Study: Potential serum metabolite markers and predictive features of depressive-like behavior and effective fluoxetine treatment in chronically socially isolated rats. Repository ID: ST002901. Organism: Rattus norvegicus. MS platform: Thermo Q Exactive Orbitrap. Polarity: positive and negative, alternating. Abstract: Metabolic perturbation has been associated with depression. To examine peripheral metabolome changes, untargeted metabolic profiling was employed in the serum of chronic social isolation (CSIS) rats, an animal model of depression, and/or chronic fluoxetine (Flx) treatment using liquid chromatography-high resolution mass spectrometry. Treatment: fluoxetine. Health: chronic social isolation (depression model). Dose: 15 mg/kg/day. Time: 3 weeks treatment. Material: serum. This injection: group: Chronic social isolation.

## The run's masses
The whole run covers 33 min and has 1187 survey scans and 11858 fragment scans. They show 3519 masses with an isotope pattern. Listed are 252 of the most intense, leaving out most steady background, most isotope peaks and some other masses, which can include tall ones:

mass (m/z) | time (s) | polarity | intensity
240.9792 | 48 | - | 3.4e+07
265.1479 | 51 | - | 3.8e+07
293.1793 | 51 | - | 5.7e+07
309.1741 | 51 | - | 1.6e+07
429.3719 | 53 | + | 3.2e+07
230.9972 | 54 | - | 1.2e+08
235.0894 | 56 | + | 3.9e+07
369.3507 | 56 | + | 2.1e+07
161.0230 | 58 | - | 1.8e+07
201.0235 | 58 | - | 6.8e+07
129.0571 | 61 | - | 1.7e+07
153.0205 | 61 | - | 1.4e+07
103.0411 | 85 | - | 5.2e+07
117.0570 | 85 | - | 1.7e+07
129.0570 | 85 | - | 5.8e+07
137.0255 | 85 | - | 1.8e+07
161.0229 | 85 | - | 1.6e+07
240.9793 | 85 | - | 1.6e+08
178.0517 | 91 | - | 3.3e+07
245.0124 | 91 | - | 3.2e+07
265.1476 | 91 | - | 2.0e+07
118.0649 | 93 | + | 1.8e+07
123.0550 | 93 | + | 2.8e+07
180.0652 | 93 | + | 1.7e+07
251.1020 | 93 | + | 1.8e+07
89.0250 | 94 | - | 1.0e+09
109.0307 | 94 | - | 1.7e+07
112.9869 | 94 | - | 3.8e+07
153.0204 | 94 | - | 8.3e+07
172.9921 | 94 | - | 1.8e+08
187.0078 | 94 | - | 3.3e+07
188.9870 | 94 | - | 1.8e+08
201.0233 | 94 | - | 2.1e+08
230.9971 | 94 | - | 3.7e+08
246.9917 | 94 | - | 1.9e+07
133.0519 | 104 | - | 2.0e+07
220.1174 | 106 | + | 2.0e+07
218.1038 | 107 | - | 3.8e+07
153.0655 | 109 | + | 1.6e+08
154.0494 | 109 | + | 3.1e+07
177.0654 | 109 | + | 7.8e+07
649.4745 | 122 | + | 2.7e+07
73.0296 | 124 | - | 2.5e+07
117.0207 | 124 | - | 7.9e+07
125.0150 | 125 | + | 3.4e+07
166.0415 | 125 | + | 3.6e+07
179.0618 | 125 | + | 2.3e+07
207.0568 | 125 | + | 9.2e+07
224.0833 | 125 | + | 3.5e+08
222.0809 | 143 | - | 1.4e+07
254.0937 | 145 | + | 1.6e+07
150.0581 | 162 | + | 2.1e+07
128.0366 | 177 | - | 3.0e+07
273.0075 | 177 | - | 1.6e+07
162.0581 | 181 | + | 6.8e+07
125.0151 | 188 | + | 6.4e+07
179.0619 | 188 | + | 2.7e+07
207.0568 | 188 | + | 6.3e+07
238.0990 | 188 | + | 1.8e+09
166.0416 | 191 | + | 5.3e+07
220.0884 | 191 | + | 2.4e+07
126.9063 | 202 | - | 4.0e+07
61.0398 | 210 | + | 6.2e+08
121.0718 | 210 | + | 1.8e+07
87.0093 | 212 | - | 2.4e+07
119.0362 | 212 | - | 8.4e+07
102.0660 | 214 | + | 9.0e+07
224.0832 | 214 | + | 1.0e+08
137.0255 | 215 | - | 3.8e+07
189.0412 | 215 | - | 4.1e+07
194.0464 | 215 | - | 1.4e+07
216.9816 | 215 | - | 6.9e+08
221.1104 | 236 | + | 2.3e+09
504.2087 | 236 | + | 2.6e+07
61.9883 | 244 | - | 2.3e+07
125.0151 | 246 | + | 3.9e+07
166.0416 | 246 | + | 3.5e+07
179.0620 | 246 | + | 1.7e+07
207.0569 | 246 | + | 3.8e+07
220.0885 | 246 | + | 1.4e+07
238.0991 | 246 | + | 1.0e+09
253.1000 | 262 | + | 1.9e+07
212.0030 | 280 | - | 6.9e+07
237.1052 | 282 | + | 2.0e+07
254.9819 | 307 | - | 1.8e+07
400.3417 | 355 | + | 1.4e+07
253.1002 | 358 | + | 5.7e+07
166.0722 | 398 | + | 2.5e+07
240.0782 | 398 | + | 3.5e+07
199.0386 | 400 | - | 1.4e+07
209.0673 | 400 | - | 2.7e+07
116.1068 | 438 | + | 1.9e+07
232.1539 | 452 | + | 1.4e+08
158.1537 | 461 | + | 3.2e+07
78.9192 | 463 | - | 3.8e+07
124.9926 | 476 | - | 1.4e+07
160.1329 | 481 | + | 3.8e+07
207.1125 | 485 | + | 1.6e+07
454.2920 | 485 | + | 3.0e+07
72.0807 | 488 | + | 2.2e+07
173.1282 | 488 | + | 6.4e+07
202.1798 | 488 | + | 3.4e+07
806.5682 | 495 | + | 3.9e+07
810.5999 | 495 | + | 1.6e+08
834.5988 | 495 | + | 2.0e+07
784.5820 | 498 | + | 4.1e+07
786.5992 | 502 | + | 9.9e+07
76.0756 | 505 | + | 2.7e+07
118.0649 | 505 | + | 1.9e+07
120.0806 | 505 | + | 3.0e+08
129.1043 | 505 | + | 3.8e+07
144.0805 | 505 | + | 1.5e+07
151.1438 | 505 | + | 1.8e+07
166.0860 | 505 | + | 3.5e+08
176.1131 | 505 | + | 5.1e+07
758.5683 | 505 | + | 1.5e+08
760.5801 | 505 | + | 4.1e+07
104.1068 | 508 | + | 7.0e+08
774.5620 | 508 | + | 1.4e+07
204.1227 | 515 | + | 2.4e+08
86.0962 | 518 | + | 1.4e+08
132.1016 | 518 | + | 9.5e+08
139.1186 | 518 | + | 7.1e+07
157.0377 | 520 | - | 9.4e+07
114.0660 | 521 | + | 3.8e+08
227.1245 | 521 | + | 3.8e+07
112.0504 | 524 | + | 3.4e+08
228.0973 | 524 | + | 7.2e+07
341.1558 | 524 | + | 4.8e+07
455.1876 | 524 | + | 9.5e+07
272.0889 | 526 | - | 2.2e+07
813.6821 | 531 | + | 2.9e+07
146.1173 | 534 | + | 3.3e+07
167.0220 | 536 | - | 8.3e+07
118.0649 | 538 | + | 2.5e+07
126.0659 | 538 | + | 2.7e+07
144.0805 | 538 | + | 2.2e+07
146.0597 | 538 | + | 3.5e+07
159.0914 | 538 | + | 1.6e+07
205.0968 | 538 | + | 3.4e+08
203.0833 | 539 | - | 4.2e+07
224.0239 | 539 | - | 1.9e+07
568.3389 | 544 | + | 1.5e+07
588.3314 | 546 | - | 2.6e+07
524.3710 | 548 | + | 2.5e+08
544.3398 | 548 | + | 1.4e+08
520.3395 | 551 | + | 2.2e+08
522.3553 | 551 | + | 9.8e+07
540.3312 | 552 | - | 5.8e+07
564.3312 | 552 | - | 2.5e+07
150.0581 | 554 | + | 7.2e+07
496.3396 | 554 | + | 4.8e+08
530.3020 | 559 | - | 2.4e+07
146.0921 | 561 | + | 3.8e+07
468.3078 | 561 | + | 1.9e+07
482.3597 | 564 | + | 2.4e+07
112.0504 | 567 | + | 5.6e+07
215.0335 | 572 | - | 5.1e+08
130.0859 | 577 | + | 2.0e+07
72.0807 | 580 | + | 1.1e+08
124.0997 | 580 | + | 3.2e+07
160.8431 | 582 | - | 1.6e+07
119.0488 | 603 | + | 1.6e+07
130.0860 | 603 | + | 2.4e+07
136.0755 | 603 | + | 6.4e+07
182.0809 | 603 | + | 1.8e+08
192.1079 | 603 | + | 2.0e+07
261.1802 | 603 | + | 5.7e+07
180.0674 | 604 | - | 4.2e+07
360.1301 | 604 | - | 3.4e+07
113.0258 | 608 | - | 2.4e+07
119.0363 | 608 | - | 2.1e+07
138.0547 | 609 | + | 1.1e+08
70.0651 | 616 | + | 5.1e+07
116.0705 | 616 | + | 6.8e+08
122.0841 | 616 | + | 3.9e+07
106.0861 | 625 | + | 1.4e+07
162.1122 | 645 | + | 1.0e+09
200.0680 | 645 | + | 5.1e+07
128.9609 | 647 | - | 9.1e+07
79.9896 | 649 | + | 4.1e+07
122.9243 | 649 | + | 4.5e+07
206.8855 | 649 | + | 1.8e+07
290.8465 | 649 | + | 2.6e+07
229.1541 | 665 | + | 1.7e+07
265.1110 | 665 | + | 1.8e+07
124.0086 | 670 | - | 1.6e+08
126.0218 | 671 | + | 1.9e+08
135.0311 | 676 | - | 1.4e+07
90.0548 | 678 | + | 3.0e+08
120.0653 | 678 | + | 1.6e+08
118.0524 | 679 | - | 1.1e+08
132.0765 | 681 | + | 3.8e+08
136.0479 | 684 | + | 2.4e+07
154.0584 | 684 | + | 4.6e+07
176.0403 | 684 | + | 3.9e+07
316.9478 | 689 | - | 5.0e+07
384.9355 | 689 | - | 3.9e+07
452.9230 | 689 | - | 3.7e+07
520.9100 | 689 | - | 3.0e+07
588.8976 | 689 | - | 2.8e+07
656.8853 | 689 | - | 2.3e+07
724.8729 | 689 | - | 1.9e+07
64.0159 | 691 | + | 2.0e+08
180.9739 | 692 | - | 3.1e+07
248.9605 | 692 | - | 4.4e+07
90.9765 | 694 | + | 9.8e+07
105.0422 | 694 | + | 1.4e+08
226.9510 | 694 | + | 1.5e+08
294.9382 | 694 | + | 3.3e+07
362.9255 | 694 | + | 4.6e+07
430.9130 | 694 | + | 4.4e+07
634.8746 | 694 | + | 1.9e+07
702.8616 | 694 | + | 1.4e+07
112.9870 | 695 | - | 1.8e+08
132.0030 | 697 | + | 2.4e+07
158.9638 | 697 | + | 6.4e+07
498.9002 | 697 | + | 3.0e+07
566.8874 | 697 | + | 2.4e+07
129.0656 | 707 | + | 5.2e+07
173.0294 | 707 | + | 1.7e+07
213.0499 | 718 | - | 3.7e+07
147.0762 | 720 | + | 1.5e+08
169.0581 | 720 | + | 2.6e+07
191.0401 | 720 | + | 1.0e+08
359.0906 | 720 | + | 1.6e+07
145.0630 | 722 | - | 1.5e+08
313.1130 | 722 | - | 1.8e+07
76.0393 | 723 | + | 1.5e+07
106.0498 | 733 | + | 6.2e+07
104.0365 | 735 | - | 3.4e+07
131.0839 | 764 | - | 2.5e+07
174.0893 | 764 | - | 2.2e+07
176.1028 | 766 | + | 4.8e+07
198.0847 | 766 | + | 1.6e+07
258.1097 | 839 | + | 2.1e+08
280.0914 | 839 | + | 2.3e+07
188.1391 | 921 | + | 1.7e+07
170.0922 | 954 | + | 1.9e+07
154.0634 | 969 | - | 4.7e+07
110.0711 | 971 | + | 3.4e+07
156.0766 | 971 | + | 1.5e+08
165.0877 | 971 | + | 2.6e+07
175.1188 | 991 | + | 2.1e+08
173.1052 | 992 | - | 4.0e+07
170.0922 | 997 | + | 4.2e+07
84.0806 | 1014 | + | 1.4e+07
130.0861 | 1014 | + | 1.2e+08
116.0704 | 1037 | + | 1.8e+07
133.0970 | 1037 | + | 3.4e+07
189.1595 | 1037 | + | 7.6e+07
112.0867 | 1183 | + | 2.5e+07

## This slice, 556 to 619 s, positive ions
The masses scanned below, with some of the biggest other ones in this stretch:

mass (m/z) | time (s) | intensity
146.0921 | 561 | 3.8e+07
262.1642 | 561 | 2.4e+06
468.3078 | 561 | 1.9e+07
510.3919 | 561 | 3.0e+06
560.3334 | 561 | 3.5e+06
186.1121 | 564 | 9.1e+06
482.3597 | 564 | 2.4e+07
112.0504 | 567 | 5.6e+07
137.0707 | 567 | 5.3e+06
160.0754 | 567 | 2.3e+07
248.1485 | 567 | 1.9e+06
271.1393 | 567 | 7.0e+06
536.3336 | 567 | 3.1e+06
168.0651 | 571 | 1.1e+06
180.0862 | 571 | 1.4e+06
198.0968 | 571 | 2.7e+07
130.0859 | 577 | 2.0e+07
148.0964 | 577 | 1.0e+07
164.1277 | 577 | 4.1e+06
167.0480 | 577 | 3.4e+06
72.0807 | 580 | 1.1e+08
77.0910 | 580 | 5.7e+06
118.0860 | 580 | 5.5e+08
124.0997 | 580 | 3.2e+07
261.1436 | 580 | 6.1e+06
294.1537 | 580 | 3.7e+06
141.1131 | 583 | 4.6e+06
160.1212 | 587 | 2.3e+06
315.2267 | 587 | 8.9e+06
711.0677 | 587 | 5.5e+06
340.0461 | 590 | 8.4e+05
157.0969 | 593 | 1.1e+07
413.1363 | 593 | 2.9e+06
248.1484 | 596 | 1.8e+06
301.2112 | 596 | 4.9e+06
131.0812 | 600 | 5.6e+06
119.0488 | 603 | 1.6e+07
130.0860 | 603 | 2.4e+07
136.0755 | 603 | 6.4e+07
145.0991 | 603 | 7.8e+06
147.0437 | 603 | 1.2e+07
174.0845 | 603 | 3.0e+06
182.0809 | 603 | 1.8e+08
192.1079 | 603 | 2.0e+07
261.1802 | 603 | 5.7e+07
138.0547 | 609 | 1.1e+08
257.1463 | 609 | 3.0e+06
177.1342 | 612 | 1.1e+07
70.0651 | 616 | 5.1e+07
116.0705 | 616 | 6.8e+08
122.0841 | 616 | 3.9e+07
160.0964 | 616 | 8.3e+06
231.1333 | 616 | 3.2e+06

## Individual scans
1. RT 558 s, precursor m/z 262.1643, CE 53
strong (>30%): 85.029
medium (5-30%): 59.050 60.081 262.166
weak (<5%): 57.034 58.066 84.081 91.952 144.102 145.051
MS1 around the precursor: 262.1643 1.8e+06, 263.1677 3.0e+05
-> Lipid: CAR 5:0;O (C12H23NO5, [M+H]+).
Fragment ions:
  57.034: C3H5O+
  58.066: C3H8N+
  59.050: C3H7O+
  60.081: C3H10N+
  85.029: C4H5O2+
  262.166: C12H24NO5+ (precursor)

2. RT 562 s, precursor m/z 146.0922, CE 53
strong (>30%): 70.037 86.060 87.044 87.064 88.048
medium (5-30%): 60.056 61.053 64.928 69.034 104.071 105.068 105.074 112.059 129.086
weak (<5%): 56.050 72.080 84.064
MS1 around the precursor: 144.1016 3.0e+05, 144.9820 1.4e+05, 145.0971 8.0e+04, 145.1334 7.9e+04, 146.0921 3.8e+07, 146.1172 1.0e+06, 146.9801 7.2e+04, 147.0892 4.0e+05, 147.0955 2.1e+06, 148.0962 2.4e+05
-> Likely formula C5H11N3O2 ([M+H]+, ion C5H12N3O2+). Some main peaks are unassigned, so the spectrum may be mixed.

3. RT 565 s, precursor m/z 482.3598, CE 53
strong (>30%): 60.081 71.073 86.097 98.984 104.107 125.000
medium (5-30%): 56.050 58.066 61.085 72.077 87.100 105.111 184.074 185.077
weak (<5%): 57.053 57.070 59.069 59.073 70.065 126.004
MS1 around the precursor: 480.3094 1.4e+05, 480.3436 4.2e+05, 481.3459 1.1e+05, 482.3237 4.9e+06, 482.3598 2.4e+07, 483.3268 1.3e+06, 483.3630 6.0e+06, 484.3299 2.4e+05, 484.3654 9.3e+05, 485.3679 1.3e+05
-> Likely formula C24H52NO6P ([M+H]+, ion C24H53NO6P+). Estimated probability 0.82.
Fragment ions:
  56.050: C3H6N+
  57.070: C4H9+
  58.066: C3H8N+
  60.081: C3H10N+
  86.097: C5H12N+
  98.984: H4O4P+
  104.107: C5H14NO+
  125.000: C2H6O4P+
  184.074: C5H15NO4P+

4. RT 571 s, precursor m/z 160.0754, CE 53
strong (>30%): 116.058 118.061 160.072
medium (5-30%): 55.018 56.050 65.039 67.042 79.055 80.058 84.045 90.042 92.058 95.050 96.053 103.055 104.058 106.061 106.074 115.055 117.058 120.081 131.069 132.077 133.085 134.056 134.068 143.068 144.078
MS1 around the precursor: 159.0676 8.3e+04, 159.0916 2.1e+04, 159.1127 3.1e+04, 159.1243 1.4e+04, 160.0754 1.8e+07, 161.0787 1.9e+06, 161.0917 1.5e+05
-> Best ion formula, uncertain: C10H10NO+. This scan alone may not settle the call. Some main peaks are unassigned, so the spectrum may be mixed.

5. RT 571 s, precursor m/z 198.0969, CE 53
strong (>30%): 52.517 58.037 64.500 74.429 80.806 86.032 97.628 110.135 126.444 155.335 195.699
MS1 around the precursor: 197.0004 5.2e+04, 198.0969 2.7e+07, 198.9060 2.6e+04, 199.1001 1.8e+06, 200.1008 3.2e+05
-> Best ion formula, uncertain: C6H16NO6+. Some main peaks are unassigned, so the spectrum may be mixed.

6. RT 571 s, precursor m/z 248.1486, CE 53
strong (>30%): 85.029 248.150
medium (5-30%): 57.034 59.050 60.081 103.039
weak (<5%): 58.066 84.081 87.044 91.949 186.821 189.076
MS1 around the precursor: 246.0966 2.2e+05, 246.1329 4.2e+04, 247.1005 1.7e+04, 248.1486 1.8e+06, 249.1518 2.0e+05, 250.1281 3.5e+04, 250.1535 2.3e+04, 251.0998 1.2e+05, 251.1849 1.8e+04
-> [M+H]+ of CAR 4:0;O, C11H21NO5 (rule-based lipid annotation). Only the carbons, unsaturation and extra oxygens of the chain are known.
Fragment ions:
  57.034: C3H5O+
  58.066: C3H8N+
  59.050: C3H7O+
  60.081: C3H10N+
  85.029: C4H5O2+
  103.039: C4H7O3+
  248.150: C11H22NO5+ (precursor)

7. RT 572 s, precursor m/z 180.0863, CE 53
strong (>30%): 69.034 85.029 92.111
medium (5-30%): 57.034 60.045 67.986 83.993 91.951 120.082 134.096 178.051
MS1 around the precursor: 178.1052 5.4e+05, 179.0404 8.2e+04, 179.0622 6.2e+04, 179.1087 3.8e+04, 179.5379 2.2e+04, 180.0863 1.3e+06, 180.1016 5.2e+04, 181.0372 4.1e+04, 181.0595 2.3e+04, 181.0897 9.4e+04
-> The ion is C6H14NO5+. Estimated probability 0.91.
Fragment ions:
  57.034: C3H5O+
  60.045: C2H6NO+
  69.034: C4H5O+
  85.029: C4H5O2+

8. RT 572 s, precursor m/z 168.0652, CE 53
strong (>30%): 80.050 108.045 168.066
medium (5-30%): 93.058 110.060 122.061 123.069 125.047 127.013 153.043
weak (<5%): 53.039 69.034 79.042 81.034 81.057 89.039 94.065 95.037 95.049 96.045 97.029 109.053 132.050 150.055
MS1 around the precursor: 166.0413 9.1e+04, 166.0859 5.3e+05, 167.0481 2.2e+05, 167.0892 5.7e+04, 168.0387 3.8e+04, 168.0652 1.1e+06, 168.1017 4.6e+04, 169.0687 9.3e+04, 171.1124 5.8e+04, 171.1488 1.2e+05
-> The ion is C8H10NO3+. Estimated probability 1.00.
Fragment ions:
  53.039: C4H5+
  69.034: C4H5O+
  80.050: C5H6N+
  81.034: C5H5O+
  89.039: C7H5+
  93.058: C6H7N+•
  94.065: C6H8N+
  95.049: C6H7O+
  96.045: C5H6NO+
  97.029: C5H5O2+
  108.045: C6H6NO+
  109.053: C6H7NO+•
  110.060: C6H8NO+
  122.061: C7H8NO+
  123.069: C7H9NO+•
  125.047: C6H7NO2+•
  150.055: C8H8NO2+
  153.043: C7H7NO3+•
  168.066: C8H10NO3+ (precursor)

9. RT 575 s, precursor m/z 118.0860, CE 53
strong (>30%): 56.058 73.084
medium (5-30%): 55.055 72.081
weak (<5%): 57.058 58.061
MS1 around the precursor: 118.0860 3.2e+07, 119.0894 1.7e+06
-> The ion is C5H12NO2+. Some main peaks are unassigned, so the spectrum may be mixed.

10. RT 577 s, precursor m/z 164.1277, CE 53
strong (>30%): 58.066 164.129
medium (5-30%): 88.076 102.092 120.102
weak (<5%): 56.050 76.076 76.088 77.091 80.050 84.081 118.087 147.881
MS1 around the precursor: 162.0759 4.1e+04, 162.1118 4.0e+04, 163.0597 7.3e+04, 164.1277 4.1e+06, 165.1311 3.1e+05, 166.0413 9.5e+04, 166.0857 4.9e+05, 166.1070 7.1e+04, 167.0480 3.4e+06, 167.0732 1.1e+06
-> The ion is C7H18NO3+. Estimated probability 0.96.
Fragment ions:
  56.050: C3H6N+
  58.066: C3H8N+
  88.076: C4H10NO+
  102.092: C5H12NO+
  120.102: C5H14NO2+
  164.129: C7H18NO3+ (precursor)

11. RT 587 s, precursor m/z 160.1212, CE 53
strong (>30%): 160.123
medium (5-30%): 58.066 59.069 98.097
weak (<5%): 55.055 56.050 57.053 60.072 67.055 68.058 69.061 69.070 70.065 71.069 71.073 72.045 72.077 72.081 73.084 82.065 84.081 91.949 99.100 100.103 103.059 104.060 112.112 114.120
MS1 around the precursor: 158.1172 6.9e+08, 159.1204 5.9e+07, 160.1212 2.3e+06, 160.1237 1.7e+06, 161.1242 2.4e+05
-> Unassigned.

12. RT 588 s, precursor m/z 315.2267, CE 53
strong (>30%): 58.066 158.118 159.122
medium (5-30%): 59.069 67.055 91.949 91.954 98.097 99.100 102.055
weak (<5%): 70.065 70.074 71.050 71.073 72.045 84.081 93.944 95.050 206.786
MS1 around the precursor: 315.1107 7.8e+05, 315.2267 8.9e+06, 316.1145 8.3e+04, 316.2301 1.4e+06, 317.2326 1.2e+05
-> The ion at 158.118 would be the monomer if this is a proton-bound dimer.

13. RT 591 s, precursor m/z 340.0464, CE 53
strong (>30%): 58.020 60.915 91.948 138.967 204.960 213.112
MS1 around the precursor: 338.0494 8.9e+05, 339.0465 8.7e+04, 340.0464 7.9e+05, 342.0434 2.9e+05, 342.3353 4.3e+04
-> Likely inorganic or metal-containing ion. Estimated probability 0.65.

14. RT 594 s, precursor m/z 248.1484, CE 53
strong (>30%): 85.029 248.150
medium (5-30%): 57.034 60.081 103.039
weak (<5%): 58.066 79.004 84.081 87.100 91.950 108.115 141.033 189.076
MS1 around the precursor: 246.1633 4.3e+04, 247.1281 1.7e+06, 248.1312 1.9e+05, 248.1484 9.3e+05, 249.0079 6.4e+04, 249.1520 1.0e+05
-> CAR 4:0;O, C11H21NO5, [M+H]+; acylcarnitine by its class-specific fragments.
Fragment ions:
  57.034: C3H5O+
  60.081: C3H10N+
  85.029: C4H5O2+
  103.039: C4H7O3+
  248.150: C11H22NO5+ (precursor)

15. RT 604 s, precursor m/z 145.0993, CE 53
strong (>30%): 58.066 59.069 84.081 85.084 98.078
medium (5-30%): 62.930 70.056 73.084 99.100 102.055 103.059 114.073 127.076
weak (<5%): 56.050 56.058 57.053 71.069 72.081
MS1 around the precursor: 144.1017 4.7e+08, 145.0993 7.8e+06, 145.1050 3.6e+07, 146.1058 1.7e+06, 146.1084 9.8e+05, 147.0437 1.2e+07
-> Not annotated. The spectrum may be mixed.

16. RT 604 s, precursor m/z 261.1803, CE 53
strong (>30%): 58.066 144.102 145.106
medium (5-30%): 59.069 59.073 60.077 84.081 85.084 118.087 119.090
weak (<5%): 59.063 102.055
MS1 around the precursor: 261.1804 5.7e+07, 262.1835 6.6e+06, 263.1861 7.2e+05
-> No confident match or formula.

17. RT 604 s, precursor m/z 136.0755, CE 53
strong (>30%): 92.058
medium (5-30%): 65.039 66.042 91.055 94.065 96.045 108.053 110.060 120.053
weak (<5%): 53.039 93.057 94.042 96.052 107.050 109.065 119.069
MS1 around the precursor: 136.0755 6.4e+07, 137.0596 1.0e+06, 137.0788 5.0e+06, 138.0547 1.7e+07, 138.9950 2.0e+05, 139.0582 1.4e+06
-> The ion is C8H10NO+. Some main peaks are unassigned, so the spectrum may be mixed.

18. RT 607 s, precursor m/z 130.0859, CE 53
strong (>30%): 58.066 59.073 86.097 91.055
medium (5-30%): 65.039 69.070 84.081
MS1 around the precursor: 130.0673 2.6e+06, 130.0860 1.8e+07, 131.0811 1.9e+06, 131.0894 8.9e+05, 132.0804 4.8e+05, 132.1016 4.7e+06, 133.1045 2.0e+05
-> The ion is C6H12NO2+. Estimated probability 0.99.
Fragment ions:
  58.066: C3H8N+
  65.039: C5H5+
  69.070: C5H9+
  84.081: C5H10N+
  86.097: C5H12N+

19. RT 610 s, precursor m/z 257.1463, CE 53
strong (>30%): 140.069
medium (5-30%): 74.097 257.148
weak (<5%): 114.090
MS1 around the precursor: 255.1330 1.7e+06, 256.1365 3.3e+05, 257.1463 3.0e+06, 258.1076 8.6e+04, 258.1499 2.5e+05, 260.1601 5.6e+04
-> The ion is C10H22N2NaO4+. Estimated probability 0.96. Likely class: Carboxylic acids and derivatives.
Fragment ions:
  74.097: C4H12N+
  140.069: C5H11NNaO2+
  257.148: C10H22N2NaO4+ (precursor)

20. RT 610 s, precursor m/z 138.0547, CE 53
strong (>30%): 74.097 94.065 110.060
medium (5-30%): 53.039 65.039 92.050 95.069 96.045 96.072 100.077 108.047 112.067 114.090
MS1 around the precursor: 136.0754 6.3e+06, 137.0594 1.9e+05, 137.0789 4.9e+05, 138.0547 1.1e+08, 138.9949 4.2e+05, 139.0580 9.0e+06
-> The ion is C7H8NO2+. Some main peaks are unassigned, so the spectrum may be mixed.

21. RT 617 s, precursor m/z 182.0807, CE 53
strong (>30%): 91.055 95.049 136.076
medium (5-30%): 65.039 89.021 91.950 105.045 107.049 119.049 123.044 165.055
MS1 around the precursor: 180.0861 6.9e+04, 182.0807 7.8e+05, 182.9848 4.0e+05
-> Likely Tyrosine, NC(Cc1ccc(O)cc1)C(=O)O (C9H11NO3, [M+H]+). Estimated probability 0.88.
Fragment ions:
  65.039: C5H5+
  91.055: C7H7+ benzyl/tropylium
  95.049: C6H7O+ from *c1ccc(O)cc1
  107.049: C7H7O+ hydroxybenzyl
  119.049: C8H7O+
  123.044: C7H7O2+
  136.076: C8H10NO+ tyrosine immonium
  165.055: C9H9O3+
Chance of each structure for C9H11NO3 [M+H]+:
  Tyrosine, NC(Cc1ccc(O)cc1)C(=O)O: 0.88
  none of these: 0.12

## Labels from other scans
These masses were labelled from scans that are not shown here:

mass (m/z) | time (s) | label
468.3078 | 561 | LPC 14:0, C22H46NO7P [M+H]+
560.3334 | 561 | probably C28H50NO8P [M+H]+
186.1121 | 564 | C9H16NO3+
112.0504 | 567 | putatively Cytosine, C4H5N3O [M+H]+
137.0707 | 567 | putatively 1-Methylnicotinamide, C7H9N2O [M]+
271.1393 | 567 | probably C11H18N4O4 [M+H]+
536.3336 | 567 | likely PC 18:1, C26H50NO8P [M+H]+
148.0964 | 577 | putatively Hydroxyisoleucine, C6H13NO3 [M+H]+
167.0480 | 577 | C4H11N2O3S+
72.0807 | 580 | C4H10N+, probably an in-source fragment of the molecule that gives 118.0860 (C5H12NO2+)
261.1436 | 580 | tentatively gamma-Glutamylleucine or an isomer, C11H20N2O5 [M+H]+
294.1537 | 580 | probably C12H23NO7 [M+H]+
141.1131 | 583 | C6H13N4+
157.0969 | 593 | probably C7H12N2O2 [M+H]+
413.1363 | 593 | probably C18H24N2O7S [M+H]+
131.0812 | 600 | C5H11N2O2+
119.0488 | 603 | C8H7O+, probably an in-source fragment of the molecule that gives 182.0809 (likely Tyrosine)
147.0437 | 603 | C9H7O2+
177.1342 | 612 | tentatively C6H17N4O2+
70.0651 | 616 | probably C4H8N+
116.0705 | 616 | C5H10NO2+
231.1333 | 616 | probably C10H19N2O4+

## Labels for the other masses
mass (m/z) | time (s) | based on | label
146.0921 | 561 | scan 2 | probably C5H11N3O2 [M+H]+ (the spectrum may be mixed)
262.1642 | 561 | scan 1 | CAR 5:0;O, C12H23NO5 [M+H]+
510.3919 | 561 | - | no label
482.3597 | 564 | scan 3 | probably C24H52NO6P [M+H]+
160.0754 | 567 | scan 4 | tentatively C10H10NO+ (the spectrum may be mixed)
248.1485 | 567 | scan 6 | CAR 4:0;O, C11H21NO5 [M+H]+
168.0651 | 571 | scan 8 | C8H10NO3+
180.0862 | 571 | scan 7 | C6H14NO5+
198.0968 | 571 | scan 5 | tentatively C6H16NO6+ (the spectrum may be mixed)
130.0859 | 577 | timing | probably [M+H-H2O]+ of the molecule that gives 148.0964 (putatively Hydroxyisoleucine)
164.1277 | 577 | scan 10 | C7H18NO3+
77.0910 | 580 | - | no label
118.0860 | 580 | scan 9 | probably C5H12NO2+ (the spectrum may be mixed)
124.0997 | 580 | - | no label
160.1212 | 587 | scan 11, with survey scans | probably an isotope peak of 158.1172
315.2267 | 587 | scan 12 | no label
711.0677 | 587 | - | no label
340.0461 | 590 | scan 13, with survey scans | probably an isotope peak of 338.0490
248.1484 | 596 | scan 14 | CAR 4:0;O, C11H21NO5 [M+H]+
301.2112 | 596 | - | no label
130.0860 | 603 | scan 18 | C6H12NO2+
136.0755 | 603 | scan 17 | probably C8H10NO+ (the spectrum may be mixed)
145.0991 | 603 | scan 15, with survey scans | probably an isotope peak of 144.1016
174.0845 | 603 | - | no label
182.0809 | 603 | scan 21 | likely Tyrosine, C9H11NO3 [M+H]+
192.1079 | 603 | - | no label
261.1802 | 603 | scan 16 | no label
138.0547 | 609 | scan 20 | probably C7H8NO2+ (the spectrum may be mixed)
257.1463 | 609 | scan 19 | C10H22N2NaO4+
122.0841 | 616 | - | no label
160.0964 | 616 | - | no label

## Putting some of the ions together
- At 577 s, 2 masses probably come from one molecule, putatively Hydroxyisoleucine (C6H13NO3): 148.0964 [M+H]+ and 130.0859 [M+H-H2O]+.
- At 603 s, 2 masses probably come from one molecule, likely Tyrosine (C9H11NO3): 182.0809 [M+H]+ and 119.0488 fragment.